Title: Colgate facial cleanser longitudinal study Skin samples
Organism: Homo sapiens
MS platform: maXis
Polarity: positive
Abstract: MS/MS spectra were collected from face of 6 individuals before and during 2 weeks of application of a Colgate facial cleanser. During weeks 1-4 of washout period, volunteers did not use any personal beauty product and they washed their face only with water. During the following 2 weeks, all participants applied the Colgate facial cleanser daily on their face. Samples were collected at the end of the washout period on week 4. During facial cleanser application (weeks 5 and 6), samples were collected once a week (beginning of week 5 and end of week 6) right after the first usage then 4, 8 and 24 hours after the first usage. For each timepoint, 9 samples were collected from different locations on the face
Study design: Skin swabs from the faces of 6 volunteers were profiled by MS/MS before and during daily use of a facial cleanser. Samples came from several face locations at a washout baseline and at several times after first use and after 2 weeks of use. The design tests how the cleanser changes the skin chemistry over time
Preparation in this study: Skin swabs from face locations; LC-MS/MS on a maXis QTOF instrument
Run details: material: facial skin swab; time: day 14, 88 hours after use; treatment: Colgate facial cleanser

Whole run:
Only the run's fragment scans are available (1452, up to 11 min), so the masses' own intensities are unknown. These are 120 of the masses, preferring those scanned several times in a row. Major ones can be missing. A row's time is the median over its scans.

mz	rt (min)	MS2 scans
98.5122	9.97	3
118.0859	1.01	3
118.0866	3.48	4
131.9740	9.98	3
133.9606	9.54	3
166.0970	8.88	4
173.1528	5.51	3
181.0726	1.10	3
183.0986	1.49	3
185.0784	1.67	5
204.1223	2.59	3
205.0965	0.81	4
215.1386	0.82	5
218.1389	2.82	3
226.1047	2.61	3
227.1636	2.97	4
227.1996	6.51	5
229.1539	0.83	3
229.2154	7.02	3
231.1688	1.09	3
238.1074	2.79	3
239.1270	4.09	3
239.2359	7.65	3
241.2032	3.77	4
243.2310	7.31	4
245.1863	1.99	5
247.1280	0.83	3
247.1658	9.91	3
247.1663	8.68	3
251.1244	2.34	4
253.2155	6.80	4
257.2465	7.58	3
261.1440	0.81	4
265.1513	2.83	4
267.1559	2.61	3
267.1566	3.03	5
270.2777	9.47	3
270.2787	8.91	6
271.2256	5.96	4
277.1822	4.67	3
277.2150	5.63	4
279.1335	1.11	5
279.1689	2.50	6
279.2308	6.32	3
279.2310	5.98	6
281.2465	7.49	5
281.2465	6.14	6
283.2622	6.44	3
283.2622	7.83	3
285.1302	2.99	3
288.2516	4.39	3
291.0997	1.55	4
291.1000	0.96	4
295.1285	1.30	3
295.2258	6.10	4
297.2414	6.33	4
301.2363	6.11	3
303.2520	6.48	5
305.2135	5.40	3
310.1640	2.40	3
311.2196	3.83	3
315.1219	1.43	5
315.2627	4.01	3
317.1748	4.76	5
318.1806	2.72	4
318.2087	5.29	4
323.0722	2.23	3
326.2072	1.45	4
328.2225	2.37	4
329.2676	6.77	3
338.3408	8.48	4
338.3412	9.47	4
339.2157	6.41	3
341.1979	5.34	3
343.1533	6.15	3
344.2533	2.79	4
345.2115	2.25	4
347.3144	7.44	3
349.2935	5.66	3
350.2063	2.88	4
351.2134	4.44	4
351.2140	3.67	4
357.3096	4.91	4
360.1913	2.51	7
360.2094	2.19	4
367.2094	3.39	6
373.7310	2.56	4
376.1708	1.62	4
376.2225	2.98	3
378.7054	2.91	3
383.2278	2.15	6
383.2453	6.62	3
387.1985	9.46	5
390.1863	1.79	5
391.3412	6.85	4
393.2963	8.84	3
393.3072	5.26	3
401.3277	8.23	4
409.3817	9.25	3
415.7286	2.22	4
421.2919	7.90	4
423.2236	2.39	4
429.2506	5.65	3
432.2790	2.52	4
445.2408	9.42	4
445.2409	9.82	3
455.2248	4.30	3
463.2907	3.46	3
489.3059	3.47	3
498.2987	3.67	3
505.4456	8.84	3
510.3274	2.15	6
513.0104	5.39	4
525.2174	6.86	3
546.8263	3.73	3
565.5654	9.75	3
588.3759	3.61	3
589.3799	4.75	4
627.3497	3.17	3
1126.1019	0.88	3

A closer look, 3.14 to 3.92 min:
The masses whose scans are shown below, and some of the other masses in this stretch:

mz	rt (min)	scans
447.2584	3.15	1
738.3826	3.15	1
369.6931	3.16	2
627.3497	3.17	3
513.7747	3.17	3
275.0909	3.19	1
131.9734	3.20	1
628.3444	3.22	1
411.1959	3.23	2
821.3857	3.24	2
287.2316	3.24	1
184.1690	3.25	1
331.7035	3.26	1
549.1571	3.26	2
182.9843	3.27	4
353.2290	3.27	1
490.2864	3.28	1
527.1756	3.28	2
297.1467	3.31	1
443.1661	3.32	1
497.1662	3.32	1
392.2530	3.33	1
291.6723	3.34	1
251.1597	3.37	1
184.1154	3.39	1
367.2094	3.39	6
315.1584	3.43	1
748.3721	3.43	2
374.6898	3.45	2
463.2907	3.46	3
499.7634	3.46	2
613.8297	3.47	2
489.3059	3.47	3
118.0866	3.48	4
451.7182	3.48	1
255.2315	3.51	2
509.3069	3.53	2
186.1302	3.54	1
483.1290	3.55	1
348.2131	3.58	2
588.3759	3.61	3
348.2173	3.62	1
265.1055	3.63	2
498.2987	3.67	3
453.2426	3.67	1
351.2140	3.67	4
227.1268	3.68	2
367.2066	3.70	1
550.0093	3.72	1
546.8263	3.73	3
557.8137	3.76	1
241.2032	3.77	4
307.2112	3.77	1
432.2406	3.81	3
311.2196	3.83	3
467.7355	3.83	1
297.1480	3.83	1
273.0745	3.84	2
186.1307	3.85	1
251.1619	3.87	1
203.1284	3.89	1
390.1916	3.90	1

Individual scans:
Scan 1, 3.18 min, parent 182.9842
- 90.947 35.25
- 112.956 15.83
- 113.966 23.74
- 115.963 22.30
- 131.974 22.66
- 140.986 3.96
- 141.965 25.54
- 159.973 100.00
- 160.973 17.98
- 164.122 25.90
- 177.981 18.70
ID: Reads as inorganic or metal-containing ion. This scan alone may not settle the call. Confidence 0.77.

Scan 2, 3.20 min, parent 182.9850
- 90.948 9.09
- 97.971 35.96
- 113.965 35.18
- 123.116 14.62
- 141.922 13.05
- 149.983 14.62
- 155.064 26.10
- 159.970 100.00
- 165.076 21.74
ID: Reads as inorganic or metal-containing ion. Confidence 0.80.

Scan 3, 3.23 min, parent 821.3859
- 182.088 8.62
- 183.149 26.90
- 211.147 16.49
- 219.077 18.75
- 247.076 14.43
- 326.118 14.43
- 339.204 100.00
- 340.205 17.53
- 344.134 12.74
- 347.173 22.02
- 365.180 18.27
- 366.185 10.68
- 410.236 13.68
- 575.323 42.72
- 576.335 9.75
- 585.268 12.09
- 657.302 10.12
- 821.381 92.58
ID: Best ion formula, uncertain: C37H57N8O11S+. Confidence 0.61.
Chance of each structure for C37H56N8O11S [M+H]+:
- CCC(C)C(NC(=O)C1CCCN1C(=O)C(CCSC)NC(=O)C(N)CC(=O)O)C(=O)NC(CCC(N)=O)C(=O)NC(C)C(=O)NC(Cc1ccccc1)C(=O)O (38%)
- other (62%)
Assigned peaks:
- 183.149 C10H19N2O+
- 211.147 C16H19+
- 821.381 C37H57N8O11S+ (precursor)

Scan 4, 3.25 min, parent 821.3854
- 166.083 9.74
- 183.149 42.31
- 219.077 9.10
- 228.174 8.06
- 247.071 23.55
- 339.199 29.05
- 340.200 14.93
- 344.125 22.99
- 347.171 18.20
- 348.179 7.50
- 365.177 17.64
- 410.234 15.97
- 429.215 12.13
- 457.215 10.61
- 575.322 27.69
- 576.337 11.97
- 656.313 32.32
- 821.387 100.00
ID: Best ion formula, uncertain: C37H57N8O11S+. Confidence 0.63.
Chance of each structure for C37H56N8O11S [M+H]+:
- CCC(C)C(NC(=O)C1CCCN1C(=O)C(CCSC)NC(=O)C(N)CC(=O)O)C(=O)NC(CCC(N)=O)C(=O)NC(C)C(=O)NC(Cc1ccccc1)C(=O)O (38%)
- other (62%)
Assigned peaks:
- 183.149 C10H19N2O+
- 228.174 C16H22N+
- 821.387 C37H57N8O11S+ (precursor)

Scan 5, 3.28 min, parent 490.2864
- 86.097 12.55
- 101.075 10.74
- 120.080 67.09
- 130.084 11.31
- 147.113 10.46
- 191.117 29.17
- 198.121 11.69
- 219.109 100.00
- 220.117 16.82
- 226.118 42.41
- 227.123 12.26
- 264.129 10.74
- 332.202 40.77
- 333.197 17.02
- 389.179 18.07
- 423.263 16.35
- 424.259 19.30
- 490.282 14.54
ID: Small ions: 86.097 C5H12N+. Formula: undetermined. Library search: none.

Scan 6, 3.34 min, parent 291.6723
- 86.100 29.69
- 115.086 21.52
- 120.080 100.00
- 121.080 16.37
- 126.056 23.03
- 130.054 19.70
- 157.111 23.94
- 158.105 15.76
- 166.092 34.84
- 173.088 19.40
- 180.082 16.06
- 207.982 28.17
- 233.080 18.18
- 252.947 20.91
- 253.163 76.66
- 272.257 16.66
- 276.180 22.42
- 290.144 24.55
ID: Formula: undetermined. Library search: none.

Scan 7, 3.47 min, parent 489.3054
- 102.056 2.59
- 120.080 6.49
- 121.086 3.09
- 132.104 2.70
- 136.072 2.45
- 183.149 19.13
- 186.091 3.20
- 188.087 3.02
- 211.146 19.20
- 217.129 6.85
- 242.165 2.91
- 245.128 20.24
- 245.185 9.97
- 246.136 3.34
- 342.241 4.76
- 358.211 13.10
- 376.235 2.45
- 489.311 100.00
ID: Best ion formula, uncertain: C26H41N4O5+. Confidence 0.63.
Assigned peaks:
- 120.080 C8H10N+
- 121.086 C5H13O3+
- 136.072 C3H10N3O3+
- 183.149 C10H19N2O+
- 186.091 C12H12NO+
- 211.146 C16H19+
- 217.129 C8H17N4O3+
- 242.165 C15H20N3+
- 245.128 C14H17N2O2+
- 245.185 C12H25N2O3+
- 342.241 C22H32NO2+
- 358.211 C20H28N3O3+
- 489.311 C26H41N4O5+ (precursor)

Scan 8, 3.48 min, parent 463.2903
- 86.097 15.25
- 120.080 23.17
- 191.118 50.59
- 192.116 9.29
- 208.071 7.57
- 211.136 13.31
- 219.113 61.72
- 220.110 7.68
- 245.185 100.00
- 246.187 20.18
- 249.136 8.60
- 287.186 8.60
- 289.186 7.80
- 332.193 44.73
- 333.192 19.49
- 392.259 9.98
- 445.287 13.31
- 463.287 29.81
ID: C24H39N4O5+; most likely C24H38N4O5 as [M+H]+. No structure assigned. Confidence 0.99. Likely class: Polypeptides.
Chance of each structure for C24H38N4O5 [M+H]+:
- CC(C)CC(NC(=O)C(CC(C)C)NC(=O)C(Cc1ccccc1)NC(=O)C(C)N)C(=O)O (in silico) (9%)
- CCC(C)C(NC(=O)C(CC(C)C)NC(=O)C(Cc1ccccc1)NC(=O)C(C)N)C(=O)O (in silico) (4%)
- other (87%)
Assigned peaks:
- 86.097 C5H12N+
- 120.080 C8H10N+
- 191.118 C11H15N2O+
- 208.071 C9H10N3O3+
- 219.113 C12H15N2O2+
- 220.110 C16H14N+
- 245.185 C12H25N2O3+
- 289.186 C12H25N4O4+
- 333.192 C17H25N4O3+
- 463.287 C24H39N4O5+ (precursor)

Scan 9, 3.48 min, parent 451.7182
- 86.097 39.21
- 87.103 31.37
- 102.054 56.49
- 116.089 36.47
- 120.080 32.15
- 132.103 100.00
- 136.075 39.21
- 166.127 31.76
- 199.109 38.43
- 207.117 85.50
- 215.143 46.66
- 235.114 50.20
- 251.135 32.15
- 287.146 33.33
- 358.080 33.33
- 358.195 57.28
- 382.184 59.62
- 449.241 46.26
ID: Small ions: 120.080 C8H10N+, 102.054 C4H8NO2+, 86.097 C5H12N+. Formula: undetermined. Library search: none.

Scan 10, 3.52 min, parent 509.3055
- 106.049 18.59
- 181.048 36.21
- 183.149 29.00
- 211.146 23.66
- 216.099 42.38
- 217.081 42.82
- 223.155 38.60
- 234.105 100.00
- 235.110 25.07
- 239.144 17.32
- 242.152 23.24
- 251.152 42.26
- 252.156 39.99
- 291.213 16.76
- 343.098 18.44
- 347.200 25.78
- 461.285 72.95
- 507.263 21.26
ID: Small ions: 106.049 C3H8NO3+. Formula: undetermined. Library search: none.

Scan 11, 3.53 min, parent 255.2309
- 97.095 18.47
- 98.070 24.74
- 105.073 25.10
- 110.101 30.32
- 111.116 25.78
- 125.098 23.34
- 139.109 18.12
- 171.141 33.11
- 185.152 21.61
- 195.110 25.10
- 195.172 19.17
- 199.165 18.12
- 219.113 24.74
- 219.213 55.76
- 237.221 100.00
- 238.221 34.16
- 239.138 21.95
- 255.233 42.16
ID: C16H31O2+; most likely C16H30O2 as [M+H]+. No structure assigned. Some main peaks are unassigned, so the spectrum may be mixed.

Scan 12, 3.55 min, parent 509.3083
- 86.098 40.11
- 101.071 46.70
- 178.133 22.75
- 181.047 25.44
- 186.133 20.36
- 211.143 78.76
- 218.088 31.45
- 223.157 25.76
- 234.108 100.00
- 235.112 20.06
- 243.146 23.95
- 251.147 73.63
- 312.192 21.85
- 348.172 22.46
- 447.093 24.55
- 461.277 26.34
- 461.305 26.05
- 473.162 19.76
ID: Losses from the precursor: CH4S to 461.305. Small ions: 101.071 C4H9N2O+. Formula: undetermined. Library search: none.

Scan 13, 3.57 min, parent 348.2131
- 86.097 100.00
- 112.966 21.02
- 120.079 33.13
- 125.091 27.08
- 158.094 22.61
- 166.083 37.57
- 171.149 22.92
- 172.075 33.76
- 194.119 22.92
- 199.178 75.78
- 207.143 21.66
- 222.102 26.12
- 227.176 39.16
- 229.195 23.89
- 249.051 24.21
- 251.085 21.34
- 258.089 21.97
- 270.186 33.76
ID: Ion formula C18H31NNaO4+; adduct and structure open. Another ion of the same compound would help confirm this.

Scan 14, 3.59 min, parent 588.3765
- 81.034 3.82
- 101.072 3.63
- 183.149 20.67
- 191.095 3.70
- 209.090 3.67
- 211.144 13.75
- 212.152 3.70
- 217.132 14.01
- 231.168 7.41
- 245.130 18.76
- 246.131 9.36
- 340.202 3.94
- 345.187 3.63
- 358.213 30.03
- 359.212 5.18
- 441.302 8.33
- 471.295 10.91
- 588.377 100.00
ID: Best ion formula, uncertain: C31H50N5O6+. Confidence 0.52.
Chance of each structure for C31H49N5O6 [M+H]+:
- CCC(C)C(NC(=O)C(NC(=O)C1CCCN1C(=O)C(N)Cc1ccccc1)C(C)CC)C(=O)NC(C(=O)O)C(C)C (19%)
- CCC(C)C(NC(=O)C1CCCN1C(=O)C(N)Cc1ccccc1)C(=O)NC(CC(C)C)C(=O)NC(C(=O)O)C(C)C (13%)
- other (68%)
Assigned peaks:
- 81.034 C5H5O+
- 183.149 C10H19N2O+
- 211.144 C11H19N2O2+
- 245.130 C14H17N2O2+
- 340.202 C20H26N3O2+
- 358.213 C20H28N3O3+
- 471.295 C26H39N4O4+
- 588.377 C31H50N5O6+ (precursor)

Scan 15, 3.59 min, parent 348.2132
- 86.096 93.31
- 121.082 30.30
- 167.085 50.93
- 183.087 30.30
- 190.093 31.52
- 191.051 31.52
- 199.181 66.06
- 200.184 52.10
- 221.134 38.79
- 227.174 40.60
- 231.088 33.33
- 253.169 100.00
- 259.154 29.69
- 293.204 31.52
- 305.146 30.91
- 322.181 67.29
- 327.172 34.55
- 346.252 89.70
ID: Best ion formula, uncertain: C18H31NNaO4+. Another ion of the same compound would help confirm this.

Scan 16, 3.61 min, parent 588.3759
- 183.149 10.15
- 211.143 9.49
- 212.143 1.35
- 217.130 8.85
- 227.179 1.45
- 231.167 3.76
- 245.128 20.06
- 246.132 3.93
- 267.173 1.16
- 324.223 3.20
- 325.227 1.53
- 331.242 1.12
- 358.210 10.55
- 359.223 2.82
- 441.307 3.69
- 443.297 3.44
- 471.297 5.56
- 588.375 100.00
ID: C31H50N5O6+; most likely C31H49N5O6 as [M+H]+. No structure assigned. Confidence 0.96. Likely class: Polypeptides.
Chance of each structure for C31H49N5O6 [M+H]+:
- CCC(C)C(NC(=O)C(NC(=O)C1CCCN1C(=O)C(N)Cc1ccccc1)C(C)CC)C(=O)NC(C(=O)O)C(C)C (15%)
- CCC(C)C(NC(=O)C1CCCN1C(=O)C(N)Cc1ccccc1)C(=O)NC(CC(C)C)C(=O)NC(C(=O)O)C(C)C (4%)
- other (81%)
Assigned peaks:
- 183.149 C10H19N2O+
- 211.143 C11H19N2O2+
- 212.143 C15H18N+
- 217.130 C8H17N4O3+
- 227.179 C17H23+
- 245.128 C14H17N2O2+
- 267.173 C19H23O+
- 324.223 C12H30N5O5+
- 331.242 C25H31+
- 359.223 C22H31O4+
- 471.297 C26H39N4O4+
- 588.375 C31H50N5O6+ (precursor)

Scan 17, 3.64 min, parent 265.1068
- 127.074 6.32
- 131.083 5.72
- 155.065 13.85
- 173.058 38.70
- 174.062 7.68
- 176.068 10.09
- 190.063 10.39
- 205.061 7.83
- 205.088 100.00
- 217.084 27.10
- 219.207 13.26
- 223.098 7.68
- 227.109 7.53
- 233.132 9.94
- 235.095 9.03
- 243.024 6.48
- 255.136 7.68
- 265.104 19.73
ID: Ion formula C14H17O5+; adduct and structure open. This scan alone may not settle the call. Some main peaks are unassigned, so the spectrum may be mixed.

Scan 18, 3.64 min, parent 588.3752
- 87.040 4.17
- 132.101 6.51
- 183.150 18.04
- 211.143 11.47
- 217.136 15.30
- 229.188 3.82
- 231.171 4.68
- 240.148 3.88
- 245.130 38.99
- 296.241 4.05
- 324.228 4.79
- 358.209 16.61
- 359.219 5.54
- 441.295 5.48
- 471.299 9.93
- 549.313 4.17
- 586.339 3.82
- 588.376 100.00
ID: Best ion formula, uncertain: C31H50N5O6+. Confidence 0.65.
Chance of each structure for C31H49N5O6 [M+H]+:
- CCC(C)C(NC(=O)C(NC(=O)C1CCCN1C(=O)C(N)Cc1ccccc1)C(C)CC)C(=O)NC(C(=O)O)C(C)C (20%)
- CCC(C)C(NC(=O)C1CCCN1C(=O)C(N)Cc1ccccc1)C(=O)NC(CC(C)C)C(=O)NC(C(=O)O)C(C)C (18%)
- other (62%)
Assigned peaks:
- 183.150 C10H19N2O+
- 211.143 C11H19N2O2+
- 231.171 C11H23N2O3+
- 240.148 C15H18N3+
- 245.130 C19H17+
- 324.228 C17H30N3O3+
- 441.295 C23H41N2O6+
- 588.376 C31H50N5O6+ (precursor)

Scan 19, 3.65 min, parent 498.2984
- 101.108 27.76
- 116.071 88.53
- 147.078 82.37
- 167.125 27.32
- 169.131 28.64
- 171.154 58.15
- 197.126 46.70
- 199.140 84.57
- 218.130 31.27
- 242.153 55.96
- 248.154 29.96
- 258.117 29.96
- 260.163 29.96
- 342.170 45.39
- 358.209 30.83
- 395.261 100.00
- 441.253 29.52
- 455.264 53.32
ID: Small ions: 116.071 C5H10NO2+, 101.108 C5H13N2+. Formula: undetermined. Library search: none.

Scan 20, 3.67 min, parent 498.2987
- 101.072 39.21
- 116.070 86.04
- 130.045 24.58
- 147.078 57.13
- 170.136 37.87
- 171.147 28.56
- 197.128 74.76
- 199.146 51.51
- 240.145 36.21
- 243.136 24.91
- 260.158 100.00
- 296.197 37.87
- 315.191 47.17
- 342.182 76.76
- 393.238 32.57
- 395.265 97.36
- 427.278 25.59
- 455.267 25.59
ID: Small ions: 116.070 C5H10NO2+. Formula: undetermined. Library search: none.

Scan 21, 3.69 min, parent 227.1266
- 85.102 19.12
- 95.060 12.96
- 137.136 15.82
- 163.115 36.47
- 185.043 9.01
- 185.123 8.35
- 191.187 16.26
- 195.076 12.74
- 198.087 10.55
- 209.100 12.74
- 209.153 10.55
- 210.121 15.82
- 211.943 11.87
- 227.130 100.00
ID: Small ions: 95.060 C5H7N2+, 85.102 C6H13+. Formula: undetermined. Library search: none.

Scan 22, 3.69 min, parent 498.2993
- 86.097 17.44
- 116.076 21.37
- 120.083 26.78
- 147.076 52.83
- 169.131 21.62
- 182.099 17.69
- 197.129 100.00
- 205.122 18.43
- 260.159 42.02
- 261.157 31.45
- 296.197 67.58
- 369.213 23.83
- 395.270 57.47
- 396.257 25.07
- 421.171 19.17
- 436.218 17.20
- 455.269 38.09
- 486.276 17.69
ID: Small ions: 147.076 C5H11N2O3+, 86.097 C5H12N+. Formula: undetermined. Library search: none.

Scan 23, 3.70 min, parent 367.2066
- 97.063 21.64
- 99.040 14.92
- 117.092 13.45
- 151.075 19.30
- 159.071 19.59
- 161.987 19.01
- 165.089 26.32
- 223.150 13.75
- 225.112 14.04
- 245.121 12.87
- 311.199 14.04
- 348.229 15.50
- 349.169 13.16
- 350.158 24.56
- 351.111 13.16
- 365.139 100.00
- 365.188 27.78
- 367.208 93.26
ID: Best ion formula, uncertain: C18H32NaO6+. This scan alone may not settle the call. Some main peaks are unassigned, so the spectrum may be mixed.

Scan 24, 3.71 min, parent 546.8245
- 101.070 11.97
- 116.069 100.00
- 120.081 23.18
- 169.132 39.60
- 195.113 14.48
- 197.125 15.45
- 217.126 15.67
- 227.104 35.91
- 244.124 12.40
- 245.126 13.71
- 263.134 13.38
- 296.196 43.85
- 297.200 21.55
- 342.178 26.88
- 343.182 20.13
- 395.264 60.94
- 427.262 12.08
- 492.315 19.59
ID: Small ions: 120.081 C8H10N+, 116.069 C5H10NO2+, 101.070 C4H9N2O+. Formula: undetermined. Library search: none.

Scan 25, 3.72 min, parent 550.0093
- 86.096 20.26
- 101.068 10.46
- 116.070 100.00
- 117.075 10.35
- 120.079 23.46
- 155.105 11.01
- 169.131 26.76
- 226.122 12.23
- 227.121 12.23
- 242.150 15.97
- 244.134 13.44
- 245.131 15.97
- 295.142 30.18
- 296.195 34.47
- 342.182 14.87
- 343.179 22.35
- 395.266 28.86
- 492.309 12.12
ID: Small ions: 116.070 C5H10NO2+, 86.096 C5H12N+. Formula: undetermined. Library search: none.

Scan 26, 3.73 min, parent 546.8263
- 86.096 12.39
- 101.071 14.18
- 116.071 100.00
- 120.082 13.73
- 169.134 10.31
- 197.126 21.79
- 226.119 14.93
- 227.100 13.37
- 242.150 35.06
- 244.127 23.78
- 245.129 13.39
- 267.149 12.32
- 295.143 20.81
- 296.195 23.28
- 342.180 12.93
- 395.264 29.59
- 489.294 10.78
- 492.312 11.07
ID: Small ions: 120.082 C8H10N+, 116.071 C5H10NO2+, 101.071 C4H9N2O+, 86.096 C5H12N+. Formula: undetermined. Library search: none.

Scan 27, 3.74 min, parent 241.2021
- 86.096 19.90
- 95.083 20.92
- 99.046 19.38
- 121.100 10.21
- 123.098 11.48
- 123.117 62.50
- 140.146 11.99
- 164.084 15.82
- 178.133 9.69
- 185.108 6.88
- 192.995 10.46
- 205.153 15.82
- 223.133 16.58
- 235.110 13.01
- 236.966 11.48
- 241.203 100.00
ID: Small ions: 86.096 C5H12N+. Formula: undetermined. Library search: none.

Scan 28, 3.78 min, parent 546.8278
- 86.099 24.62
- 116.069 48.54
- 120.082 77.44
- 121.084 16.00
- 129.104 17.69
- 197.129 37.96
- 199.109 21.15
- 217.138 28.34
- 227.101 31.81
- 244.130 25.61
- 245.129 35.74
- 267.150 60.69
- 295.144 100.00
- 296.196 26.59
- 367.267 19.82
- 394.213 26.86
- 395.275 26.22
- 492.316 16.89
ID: Small ions: 120.082 C8H10N+, 116.069 C5H10NO2+. Formula: undetermined. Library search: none.

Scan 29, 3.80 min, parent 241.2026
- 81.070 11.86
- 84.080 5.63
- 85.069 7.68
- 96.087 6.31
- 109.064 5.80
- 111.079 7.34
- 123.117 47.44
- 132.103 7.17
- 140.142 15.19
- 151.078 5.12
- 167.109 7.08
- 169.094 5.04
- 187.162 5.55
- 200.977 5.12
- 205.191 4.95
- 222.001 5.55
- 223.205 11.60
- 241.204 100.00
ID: Small ions: 84.080 C5H10N+. Formula: undetermined. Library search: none.

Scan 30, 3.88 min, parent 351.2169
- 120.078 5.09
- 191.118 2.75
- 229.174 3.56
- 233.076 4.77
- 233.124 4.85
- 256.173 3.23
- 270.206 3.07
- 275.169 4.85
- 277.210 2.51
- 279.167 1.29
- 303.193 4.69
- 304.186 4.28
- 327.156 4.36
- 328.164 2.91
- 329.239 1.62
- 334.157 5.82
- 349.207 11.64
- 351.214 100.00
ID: Best ion formula, uncertain: C20H31O5+. This scan alone may not settle the call.

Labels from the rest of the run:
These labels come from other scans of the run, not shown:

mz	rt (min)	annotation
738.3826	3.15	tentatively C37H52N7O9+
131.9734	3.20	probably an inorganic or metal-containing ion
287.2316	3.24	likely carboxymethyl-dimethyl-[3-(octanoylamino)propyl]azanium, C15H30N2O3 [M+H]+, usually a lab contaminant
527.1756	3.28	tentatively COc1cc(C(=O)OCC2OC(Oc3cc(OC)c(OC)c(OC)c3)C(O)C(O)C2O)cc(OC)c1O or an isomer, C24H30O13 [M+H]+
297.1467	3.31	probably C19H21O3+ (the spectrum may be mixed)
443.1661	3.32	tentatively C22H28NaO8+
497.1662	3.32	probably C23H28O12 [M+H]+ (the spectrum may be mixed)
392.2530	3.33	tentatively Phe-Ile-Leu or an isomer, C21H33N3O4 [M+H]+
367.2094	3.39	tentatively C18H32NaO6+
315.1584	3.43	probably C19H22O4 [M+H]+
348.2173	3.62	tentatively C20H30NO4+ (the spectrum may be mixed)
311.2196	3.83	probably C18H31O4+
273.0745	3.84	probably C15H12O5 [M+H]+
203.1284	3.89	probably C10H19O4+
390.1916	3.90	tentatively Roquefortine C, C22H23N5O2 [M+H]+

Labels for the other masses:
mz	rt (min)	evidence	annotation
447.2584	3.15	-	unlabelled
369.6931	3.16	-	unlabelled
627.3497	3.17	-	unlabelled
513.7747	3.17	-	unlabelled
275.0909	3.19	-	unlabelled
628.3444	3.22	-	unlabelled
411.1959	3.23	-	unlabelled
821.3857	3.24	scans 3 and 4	tentatively C37H57N8O11S+
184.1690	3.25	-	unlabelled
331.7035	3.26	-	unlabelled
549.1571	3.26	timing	probably [M+Na]+ of the molecule that gives 527.1756 (C24H30O13)
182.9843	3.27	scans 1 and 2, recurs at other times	probably an inorganic or metal-containing ion (perhaps background, or a peak's tail)
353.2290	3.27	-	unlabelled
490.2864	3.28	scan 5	unlabelled
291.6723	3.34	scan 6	unlabelled
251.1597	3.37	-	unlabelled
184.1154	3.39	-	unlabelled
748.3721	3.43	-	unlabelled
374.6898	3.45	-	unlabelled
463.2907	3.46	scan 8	probably C24H38N4O5 [M+H]+
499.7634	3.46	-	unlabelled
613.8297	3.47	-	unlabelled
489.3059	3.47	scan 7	tentatively C26H41N4O5+
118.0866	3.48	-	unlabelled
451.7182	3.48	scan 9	unlabelled
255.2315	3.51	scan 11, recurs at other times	probably C16H30O2 [M+H]+ (the spectrum may be mixed) (perhaps background, or a peak's tail)
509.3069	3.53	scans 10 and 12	unlabelled
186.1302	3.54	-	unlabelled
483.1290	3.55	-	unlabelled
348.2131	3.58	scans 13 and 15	probably C18H31NNaO4+
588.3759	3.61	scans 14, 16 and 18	probably C31H49N5O6 [M+H]+
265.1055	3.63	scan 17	probably C14H17O5+ (the spectrum may be mixed)
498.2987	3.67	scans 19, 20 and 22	unlabelled
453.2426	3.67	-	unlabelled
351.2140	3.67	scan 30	tentatively C20H31O5+
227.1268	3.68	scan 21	unlabelled
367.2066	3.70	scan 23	tentatively C18H32NaO6+ (the spectrum may be mixed)
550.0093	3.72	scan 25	unlabelled
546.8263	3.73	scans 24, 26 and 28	unlabelled
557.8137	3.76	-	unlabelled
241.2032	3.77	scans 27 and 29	unlabelled
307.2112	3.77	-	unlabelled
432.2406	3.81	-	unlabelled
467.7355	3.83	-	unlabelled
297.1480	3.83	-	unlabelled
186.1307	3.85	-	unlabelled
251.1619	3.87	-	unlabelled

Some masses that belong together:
- At 3.28 min, 2 masses probably come from one molecule, tentatively COc1cc(C(=O)OCC2OC(Oc3cc(OC)c(OC)c(OC)c3)C(O)C(O)C2O)cc(OC)c1O or an isomer (C24H30O13): 527.1756 [M+H]+ and 549.1571 [M+Na]+.